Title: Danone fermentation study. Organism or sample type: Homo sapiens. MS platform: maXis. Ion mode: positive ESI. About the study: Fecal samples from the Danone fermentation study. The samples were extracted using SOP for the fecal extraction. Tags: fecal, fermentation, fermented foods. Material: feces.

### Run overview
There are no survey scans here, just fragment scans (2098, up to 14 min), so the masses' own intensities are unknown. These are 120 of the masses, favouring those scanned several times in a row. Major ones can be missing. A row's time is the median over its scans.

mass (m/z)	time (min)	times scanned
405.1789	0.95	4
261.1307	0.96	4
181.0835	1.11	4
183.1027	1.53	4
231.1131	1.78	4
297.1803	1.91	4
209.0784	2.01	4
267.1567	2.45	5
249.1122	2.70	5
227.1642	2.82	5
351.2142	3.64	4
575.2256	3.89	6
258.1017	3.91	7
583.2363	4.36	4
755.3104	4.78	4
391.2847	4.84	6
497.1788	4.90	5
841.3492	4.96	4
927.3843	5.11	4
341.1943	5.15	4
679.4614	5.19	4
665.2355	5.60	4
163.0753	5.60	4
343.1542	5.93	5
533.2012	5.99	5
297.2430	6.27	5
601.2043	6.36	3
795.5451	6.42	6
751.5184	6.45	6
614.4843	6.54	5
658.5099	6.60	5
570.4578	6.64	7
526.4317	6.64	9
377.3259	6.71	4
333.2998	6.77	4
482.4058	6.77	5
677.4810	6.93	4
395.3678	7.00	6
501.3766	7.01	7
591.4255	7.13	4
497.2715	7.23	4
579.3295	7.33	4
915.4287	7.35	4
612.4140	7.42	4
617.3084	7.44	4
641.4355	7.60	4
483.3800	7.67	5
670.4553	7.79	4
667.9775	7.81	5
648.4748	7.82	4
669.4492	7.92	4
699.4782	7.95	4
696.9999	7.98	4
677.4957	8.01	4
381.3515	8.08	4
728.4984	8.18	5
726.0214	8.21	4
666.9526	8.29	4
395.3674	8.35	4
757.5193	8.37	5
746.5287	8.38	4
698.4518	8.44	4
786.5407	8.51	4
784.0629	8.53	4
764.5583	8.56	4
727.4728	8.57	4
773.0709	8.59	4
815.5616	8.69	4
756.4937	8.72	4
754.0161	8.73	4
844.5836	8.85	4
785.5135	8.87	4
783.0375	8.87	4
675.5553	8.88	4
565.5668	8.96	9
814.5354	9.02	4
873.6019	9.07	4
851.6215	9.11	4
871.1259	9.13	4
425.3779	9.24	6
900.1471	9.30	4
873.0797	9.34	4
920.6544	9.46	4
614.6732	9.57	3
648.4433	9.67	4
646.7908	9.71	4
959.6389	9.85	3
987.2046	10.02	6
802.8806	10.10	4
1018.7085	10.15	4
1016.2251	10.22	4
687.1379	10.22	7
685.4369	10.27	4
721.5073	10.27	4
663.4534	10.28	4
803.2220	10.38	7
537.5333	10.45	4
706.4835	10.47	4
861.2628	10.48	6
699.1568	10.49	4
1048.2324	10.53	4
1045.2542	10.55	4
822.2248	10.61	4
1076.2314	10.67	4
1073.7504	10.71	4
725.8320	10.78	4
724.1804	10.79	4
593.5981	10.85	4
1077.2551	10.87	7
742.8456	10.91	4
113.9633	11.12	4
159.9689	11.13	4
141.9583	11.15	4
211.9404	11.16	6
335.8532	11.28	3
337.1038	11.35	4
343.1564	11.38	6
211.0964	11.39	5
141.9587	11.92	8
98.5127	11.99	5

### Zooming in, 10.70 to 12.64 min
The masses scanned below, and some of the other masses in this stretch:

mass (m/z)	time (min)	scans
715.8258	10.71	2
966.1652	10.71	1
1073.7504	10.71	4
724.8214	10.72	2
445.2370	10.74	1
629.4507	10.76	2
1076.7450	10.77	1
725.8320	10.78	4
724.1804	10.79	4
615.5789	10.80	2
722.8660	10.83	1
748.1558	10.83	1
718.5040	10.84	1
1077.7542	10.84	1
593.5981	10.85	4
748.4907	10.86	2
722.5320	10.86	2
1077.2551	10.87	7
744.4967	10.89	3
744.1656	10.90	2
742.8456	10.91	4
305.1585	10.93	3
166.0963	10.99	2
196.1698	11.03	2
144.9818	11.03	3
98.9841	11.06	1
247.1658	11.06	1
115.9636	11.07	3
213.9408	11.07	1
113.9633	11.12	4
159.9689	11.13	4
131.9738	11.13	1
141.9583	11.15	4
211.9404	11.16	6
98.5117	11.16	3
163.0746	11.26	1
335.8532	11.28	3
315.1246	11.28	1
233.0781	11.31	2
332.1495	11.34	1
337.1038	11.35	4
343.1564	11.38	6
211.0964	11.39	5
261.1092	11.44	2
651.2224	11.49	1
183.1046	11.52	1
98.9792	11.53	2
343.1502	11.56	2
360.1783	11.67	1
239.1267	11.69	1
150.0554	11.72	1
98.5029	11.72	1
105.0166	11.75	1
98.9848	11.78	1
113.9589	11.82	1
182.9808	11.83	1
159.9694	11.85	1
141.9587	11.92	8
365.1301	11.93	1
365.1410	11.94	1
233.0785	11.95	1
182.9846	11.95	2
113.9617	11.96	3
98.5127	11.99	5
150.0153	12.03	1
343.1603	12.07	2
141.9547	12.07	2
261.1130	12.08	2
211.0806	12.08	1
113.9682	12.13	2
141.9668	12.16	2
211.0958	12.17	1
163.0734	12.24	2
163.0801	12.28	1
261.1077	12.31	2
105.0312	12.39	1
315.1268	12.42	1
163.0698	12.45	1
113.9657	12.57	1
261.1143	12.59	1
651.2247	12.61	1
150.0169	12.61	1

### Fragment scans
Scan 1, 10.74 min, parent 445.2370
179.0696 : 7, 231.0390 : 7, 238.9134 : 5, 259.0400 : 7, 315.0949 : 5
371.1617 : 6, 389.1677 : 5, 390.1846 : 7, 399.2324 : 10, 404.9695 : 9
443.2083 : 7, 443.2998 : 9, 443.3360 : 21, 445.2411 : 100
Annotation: Neutral losses: CH2O2 to 399.2324.

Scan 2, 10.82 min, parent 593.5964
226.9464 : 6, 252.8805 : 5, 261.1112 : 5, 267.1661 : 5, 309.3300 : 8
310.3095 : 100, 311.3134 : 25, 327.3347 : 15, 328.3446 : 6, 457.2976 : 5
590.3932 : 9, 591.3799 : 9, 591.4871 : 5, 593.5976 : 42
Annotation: Likely CCCCCCCCCCCCCCCCCC(=O)NCCNC(=O)CCCCCCCCCCCCCCCCC or a close isomer (C38H76N2O2, [M+H]+). Class: Fatty Acyls.
Peak assignments: m/z 593.5976 precursor; m/z 327.3347 C20H43N2O+; m/z 310.3095 C20H40NO+

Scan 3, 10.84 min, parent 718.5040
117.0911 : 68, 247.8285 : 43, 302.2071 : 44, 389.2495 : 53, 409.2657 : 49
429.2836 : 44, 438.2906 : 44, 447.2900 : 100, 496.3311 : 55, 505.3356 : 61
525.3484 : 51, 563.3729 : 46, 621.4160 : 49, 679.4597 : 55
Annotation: Low-mass fragments fit 117.0911 C6H13O2+.

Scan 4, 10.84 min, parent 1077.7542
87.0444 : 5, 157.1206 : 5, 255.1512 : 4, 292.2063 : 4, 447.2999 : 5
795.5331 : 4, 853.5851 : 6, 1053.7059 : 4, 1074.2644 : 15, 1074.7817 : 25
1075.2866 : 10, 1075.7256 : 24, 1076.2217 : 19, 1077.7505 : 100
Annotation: Low-mass fragments fit 87.0444 C4H7O2+.

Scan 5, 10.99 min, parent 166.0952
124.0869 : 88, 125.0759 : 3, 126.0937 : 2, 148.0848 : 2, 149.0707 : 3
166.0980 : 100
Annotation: Formula candidates: C6H13N3NaO+, score 0.21.

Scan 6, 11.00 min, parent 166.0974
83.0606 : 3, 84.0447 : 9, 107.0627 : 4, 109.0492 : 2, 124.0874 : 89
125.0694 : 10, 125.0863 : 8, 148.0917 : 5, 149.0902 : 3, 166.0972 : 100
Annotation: Likely formula C8H11N3O ([M+H]+, ion C8H12N3O+).
Possible structures for C8H11N3O [M+H]+ (probability): N-(2,5-dimethylpyrimidin-4-yl)acetamide, CC(=O)Nc1nc(C)ncc1C (in silico), p=9%; CC(=O)Nc1cnc(C)nc1C (in silico), p=4%; CC(=O)Nc1nc(C)cnc1C (in silico), p=4%; none of these, p=83%
Peak assignments: m/z 166.0972 precursor; m/z 124.0874 C6H10N3+ (loss of C2H2O); m/z 84.0447 C4H6NO+ (loss of C4H6N2)

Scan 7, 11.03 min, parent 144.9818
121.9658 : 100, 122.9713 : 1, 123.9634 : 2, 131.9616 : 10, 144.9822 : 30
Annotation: Likely inorganic or metal-containing ion.

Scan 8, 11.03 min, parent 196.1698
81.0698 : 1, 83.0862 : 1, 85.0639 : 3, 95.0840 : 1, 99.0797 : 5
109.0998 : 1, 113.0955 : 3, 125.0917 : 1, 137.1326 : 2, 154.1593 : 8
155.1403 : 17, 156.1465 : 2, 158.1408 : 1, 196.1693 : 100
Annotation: Composition C12H22NO+; not identified further. A better scan would help confirm this.
Peak assignments: m/z 196.1693 precursor; m/z 154.1593 C10H20N+ (loss of C2H2O); m/z 137.1326 C10H17+ (loss of C2H5NO); m/z 113.0955 C7H13O+ (loss of C5H9N); m/z 99.0797 C6H11O+ (loss of C6H11N); m/z 85.0639 C5H9O+; m/z 83.0862 C6H11+; m/z 81.0698 C6H9+

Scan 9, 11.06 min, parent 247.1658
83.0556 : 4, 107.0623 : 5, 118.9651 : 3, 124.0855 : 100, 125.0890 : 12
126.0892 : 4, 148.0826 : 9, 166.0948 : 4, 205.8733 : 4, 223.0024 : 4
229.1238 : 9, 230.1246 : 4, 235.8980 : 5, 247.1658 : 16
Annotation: Composition C12H19N6+; not identified further. A better scan would help confirm this.

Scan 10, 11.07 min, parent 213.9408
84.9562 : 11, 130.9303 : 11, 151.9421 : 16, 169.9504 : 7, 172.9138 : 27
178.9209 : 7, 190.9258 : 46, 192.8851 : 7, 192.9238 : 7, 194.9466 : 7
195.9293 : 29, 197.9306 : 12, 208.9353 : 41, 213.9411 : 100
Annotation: Likely inorganic or metal-containing ion.

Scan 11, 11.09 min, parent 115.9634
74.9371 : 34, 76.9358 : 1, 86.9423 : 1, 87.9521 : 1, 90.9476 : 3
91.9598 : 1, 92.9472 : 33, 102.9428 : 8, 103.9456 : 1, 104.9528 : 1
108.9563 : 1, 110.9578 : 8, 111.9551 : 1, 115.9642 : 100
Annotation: Likely inorganic or metal-containing ion.

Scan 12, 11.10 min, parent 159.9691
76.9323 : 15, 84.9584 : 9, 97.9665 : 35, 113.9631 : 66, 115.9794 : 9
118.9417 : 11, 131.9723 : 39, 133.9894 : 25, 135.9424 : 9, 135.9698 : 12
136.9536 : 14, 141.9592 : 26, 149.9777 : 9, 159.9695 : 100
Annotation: Likely inorganic or metal-containing ion.

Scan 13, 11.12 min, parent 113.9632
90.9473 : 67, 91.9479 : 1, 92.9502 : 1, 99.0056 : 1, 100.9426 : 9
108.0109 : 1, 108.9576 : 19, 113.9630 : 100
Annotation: Likely inorganic or metal-containing ion.

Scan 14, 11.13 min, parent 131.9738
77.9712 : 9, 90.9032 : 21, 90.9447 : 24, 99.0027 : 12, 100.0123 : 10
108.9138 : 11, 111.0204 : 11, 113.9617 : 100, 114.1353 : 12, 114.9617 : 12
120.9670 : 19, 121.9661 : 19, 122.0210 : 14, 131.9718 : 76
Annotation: Likely inorganic or metal-containing ion.

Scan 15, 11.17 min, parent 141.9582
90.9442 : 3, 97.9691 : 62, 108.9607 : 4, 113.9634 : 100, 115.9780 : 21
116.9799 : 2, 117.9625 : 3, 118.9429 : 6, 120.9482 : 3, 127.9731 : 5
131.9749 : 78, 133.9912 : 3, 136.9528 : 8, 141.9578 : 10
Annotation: Likely inorganic or metal-containing ion.

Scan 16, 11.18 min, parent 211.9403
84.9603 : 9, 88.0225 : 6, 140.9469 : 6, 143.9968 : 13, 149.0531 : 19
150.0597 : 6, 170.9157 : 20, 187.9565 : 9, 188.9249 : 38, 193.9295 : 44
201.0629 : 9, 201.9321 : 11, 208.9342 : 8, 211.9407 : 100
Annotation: Likely inorganic or metal-containing ion.

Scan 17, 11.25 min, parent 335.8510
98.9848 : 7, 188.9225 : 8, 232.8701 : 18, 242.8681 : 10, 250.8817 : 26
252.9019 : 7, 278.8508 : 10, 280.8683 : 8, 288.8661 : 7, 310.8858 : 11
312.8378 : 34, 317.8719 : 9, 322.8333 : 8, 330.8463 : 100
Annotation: Likely inorganic or metal-containing ion.

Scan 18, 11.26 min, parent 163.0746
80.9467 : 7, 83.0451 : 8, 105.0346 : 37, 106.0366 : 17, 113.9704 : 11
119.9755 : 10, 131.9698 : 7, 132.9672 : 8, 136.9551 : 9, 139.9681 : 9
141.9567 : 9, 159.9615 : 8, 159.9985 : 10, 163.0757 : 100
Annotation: Ion formula probably C10H11O2+. A better scan would help confirm this.

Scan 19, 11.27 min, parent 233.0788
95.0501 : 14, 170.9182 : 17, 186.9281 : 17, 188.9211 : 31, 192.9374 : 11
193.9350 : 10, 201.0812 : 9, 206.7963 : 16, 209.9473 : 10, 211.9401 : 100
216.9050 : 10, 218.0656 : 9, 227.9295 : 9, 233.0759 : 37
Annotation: Ion formula probably C11H14NaO4+. This ion alone may not settle the call. Much of the strong signal is not assigned to this ion.

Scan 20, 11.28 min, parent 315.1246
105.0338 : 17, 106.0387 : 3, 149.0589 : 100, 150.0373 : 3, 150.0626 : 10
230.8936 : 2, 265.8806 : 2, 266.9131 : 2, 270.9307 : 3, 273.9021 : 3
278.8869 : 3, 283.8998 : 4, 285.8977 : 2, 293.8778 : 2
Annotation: [M+H]+ of C18H18O5, probably Diethylene glycol dibenzoate, O=C(OCCOCCOC(=O)c1ccccc1)c1ccccc1. A better scan would help confirm this.
Possible structures for C18H18O5 [M+H]+ (probability): Diethylene glycol dibenzoate, O=C(OCCOCCOC(=O)c1ccccc1)c1ccccc1, p=79%; none of these, p=21%
Peak assignments: m/z 149.0589 C9H9O2+; m/z 105.0338 C7H5O+ benzoyl

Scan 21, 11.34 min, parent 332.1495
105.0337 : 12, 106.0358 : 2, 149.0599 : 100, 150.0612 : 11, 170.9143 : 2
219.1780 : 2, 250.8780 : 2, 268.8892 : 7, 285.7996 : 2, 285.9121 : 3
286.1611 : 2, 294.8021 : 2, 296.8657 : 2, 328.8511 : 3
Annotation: [M+NH4]+ of C18H18O5, probably Diethylene glycol dibenzoate, O=C(OCCOCCOC(=O)c1ccccc1)c1ccccc1. A better scan would help confirm this.
Possible structures for C18H18O5 [M+NH4]+ (probability): Diethylene glycol dibenzoate, O=C(OCCOCCOC(=O)c1ccccc1)c1ccccc1, p=73%; none of these, p=27%
Peak assignments: m/z 149.0599 C9H9O2+; m/z 105.0337 C7H5O+ benzoyl

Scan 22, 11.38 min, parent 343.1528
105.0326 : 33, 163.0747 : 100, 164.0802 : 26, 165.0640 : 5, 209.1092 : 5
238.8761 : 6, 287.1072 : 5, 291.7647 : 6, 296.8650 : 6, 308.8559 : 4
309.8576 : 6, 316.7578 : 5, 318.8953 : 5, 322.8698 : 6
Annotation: [M+H]+ of C20H22O5; a weak lead is Di(propylene glycol) dibenzoate, CC(COCC(C)OC(=O)c1ccccc1)OC(=O)c1ccccc1 or something close to it. A better scan would help confirm this.
Possible structures for C20H22O5 [M+H]+ (probability): Di(propylene glycol) dibenzoate, CC(COCC(C)OC(=O)c1ccccc1)OC(=O)c1ccccc1, p=46%; 3-(3-benzoyloxypropoxy)propyl benzoate, O=C(OCCCOCCCOC(=O)c1ccccc1)c1ccccc1, p=5%; 2-(2-benzoyloxypropoxy)propyl benzoate, CC(COC(=O)c1ccccc1)OCC(C)OC(=O)c1ccccc1, p=5%; none of these, p=44%
Peak assignments: m/z 163.0747 C10H11O2+; m/z 105.0326 C7H5O+

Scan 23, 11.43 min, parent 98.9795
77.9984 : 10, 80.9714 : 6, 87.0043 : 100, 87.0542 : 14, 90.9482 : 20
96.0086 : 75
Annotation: Not annotated.

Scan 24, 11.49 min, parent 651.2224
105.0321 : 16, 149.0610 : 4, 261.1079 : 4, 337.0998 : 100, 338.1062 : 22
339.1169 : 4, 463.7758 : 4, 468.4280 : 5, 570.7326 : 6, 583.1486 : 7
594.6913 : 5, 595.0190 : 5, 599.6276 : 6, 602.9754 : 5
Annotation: Composition C36H36NaO10+; not identified further. A better scan would help confirm this.
Peak assignments: m/z 339.1169 C27H15+; m/z 261.1079 C13H18NaO4+

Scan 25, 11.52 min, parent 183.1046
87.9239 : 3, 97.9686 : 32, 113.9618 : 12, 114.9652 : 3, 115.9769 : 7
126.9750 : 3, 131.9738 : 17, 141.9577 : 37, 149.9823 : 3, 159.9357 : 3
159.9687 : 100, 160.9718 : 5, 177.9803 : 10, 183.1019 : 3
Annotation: Likely inorganic or metal-containing ion.

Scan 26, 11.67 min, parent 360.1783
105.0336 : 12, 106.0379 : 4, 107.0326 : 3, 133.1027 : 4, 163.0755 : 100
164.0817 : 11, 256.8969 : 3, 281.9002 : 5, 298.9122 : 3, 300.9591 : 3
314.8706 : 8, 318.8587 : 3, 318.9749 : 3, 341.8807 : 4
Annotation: Ion formula probably C20H26NO5+. A better scan would help confirm this.
Peak assignments: m/z 163.0755 C10H11O2+; m/z 105.0336 C7H5O+

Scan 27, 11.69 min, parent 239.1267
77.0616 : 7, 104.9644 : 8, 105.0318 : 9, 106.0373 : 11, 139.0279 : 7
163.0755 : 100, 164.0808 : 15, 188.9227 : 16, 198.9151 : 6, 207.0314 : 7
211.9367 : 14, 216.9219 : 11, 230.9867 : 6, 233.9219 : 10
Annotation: Likely formula C13H18O4 ([M+H]+, ion C13H19O4+). A better scan would help confirm this.
Possible structures for C13H18O4 [M+H]+ (probability): 1-(2-hydroxypropoxy)propan-2-yl benzoate, CC(O)COCC(C)OC(=O)c1ccccc1, p=26%; 1-(1-hydroxypropan-2-yloxy)propan-2-yl benzoate, CC(CO)OCC(C)OC(=O)c1ccccc1, p=7%; none of these, p=67%
Peak assignments: m/z 163.0755 C10H11O2+ (loss of C3H8O2)

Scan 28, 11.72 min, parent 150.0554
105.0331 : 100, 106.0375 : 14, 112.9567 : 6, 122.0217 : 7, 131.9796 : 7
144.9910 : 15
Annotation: Ion formula probably C8H8NO2+.
Peak assignments: m/z 105.0331 C7H5O+ (loss of CH3NO)

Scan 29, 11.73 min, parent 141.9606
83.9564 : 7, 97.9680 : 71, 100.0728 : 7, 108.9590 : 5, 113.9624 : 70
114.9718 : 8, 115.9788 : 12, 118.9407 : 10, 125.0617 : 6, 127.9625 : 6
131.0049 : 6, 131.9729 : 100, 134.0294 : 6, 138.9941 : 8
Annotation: Likely inorganic or metal-containing ion.

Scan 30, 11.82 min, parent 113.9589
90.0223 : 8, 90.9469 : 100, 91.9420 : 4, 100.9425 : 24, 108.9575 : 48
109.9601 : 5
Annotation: Likely inorganic or metal-containing ion.

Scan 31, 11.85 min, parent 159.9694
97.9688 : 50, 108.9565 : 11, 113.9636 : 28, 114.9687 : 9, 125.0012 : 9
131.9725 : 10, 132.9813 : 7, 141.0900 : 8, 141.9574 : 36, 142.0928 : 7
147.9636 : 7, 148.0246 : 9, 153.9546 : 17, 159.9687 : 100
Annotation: Likely inorganic or metal-containing ion.

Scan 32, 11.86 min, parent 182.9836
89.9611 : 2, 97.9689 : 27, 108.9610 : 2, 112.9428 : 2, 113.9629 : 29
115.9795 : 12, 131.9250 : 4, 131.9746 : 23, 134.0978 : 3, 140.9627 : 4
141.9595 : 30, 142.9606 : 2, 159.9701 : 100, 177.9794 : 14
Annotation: Likely inorganic or metal-containing ion.

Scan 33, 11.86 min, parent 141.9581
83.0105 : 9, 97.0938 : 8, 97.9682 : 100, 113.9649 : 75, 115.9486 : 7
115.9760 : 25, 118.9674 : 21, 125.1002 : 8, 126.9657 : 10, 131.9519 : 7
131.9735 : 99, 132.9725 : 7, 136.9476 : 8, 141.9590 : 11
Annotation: Likely inorganic or metal-containing ion.

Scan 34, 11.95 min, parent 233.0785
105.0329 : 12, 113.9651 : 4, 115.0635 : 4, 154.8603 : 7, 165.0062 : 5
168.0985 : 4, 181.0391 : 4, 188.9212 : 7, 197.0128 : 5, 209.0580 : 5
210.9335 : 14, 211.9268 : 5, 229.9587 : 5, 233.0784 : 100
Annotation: Ion formula probably C11H14NaO4+. A better scan would help confirm this.

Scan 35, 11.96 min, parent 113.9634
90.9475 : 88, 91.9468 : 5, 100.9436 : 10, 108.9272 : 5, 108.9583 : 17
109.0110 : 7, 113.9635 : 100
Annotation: Likely inorganic or metal-containing ion.

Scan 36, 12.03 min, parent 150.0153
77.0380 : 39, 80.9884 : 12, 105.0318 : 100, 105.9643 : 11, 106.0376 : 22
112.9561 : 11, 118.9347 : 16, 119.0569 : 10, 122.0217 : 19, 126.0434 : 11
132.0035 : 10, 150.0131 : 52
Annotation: Neutral losses: H2O to 132.0035.

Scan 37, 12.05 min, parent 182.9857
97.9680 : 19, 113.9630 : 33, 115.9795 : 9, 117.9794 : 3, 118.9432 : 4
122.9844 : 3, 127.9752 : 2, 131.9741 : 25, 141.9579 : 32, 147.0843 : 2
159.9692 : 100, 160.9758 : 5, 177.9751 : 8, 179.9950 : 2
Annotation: Likely inorganic or metal-containing ion.

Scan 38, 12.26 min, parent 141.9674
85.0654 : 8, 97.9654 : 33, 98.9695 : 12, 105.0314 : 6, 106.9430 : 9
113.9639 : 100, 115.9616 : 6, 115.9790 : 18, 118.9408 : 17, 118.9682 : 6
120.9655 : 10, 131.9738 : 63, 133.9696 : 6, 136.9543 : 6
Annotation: Likely inorganic or metal-containing ion.

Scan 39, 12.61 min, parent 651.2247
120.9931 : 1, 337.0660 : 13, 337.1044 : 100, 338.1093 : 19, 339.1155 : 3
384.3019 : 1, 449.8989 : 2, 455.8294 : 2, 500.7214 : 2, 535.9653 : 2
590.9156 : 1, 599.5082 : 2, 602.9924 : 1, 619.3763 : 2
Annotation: Ion formula probably C36H36NaO10+.
Peak assignments: m/z 337.1044 C18H18NaO5+

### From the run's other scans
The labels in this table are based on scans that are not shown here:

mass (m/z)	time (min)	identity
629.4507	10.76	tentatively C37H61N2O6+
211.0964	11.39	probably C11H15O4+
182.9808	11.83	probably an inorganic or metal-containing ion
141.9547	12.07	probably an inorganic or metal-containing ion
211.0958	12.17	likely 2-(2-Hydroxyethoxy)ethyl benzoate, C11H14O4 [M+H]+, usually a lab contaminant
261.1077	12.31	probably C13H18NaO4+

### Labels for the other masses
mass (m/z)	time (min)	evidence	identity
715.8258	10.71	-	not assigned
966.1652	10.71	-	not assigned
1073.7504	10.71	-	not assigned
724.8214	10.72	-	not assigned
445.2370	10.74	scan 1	not assigned
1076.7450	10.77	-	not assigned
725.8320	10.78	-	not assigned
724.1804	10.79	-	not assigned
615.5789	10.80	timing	probably [M+Na]+ of the molecule that gives 593.5981 (C38H76N2O2), usually a lab contaminant
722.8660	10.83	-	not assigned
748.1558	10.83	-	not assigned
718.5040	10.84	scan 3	not assigned
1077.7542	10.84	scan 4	not assigned
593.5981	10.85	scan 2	likely CCCCCCCCCCCCCCCCCC(=O)NCCNC(=O)CCCCCCCCCCCCCCCCC or an isomer, C38H76N2O2 [M+H]+, usually a lab contaminant
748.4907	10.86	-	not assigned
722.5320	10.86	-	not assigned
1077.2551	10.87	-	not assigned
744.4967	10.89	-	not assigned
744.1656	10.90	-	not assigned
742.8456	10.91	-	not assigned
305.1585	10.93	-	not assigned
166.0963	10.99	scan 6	probably C8H11N3O [M+H]+
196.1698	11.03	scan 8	probably C12H22NO+
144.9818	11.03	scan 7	probably an inorganic or metal-containing ion
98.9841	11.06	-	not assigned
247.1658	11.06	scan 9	probably C12H19N6+
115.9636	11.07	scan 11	probably an inorganic or metal-containing ion
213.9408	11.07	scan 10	probably an inorganic or metal-containing ion
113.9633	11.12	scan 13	probably an inorganic or metal-containing ion
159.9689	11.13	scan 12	probably an inorganic or metal-containing ion
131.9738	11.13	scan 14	probably an inorganic or metal-containing ion
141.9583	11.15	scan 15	probably an inorganic or metal-containing ion
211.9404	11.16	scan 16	probably an inorganic or metal-containing ion
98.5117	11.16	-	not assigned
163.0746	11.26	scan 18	tentatively C10H11O2+
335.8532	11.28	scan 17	probably an inorganic or metal-containing ion
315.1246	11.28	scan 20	likely Diethylene glycol dibenzoate, C18H18O5 [M+H]+, usually a lab contaminant
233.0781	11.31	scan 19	tentatively C11H14NaO4+ (the spectrum may be mixed)
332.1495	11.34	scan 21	likely Diethylene glycol dibenzoate, C18H18O5 [M+NH4]+, usually a lab contaminant
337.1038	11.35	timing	probably [M+Na]+ of the molecule that gives 332.1495 (likely Diethylene glycol dibenzoate), usually a lab contaminant
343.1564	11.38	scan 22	tentatively Di(propylene glycol) dibenzoate or an isomer, C20H22O5 [M+H]+, usually a lab contaminant
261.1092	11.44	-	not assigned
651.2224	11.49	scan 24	probably C36H36NaO10+
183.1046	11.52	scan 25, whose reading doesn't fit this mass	not assigned
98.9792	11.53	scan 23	not assigned
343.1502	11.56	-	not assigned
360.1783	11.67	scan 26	tentatively C20H26NO5+
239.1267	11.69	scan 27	probably C13H18O4 [M+H]+
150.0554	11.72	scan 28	tentatively C8H8NO2+
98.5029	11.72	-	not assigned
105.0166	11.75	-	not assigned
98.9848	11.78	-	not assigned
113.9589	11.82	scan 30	probably an inorganic or metal-containing ion
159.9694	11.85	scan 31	probably an inorganic or metal-containing ion
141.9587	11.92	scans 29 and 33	probably an inorganic or metal-containing ion
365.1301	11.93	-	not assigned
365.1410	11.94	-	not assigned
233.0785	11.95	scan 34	tentatively C11H14NaO4+
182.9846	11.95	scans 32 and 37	probably an inorganic or metal-containing ion
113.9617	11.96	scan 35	probably an inorganic or metal-containing ion
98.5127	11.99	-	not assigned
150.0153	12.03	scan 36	not assigned
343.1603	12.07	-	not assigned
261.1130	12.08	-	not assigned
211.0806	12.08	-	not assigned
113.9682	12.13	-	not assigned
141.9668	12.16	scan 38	probably an inorganic or metal-containing ion
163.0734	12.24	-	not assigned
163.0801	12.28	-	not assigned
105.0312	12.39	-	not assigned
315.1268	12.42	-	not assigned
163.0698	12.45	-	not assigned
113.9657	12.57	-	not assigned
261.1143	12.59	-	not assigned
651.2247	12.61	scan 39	tentatively C36H36NaO10+
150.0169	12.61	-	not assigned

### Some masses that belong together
- At 10.85 min, 2 masses probably come from one molecule, likely CCCCCCCCCCCCCCCCCC(=O)NCCNC(=O)CCCCCCCCCCCCCCCCC or an isomer (C38H76N2O2), usually a lab contaminant: 593.5981 [M+H]+ and 615.5789 [M+Na]+.
- At 11.34 min, 2 masses probably come from one molecule, likely Diethylene glycol dibenzoate (C18H18O5), usually a lab contaminant: 332.1495 [M+NH4]+ and 337.1038 [M+Na]+.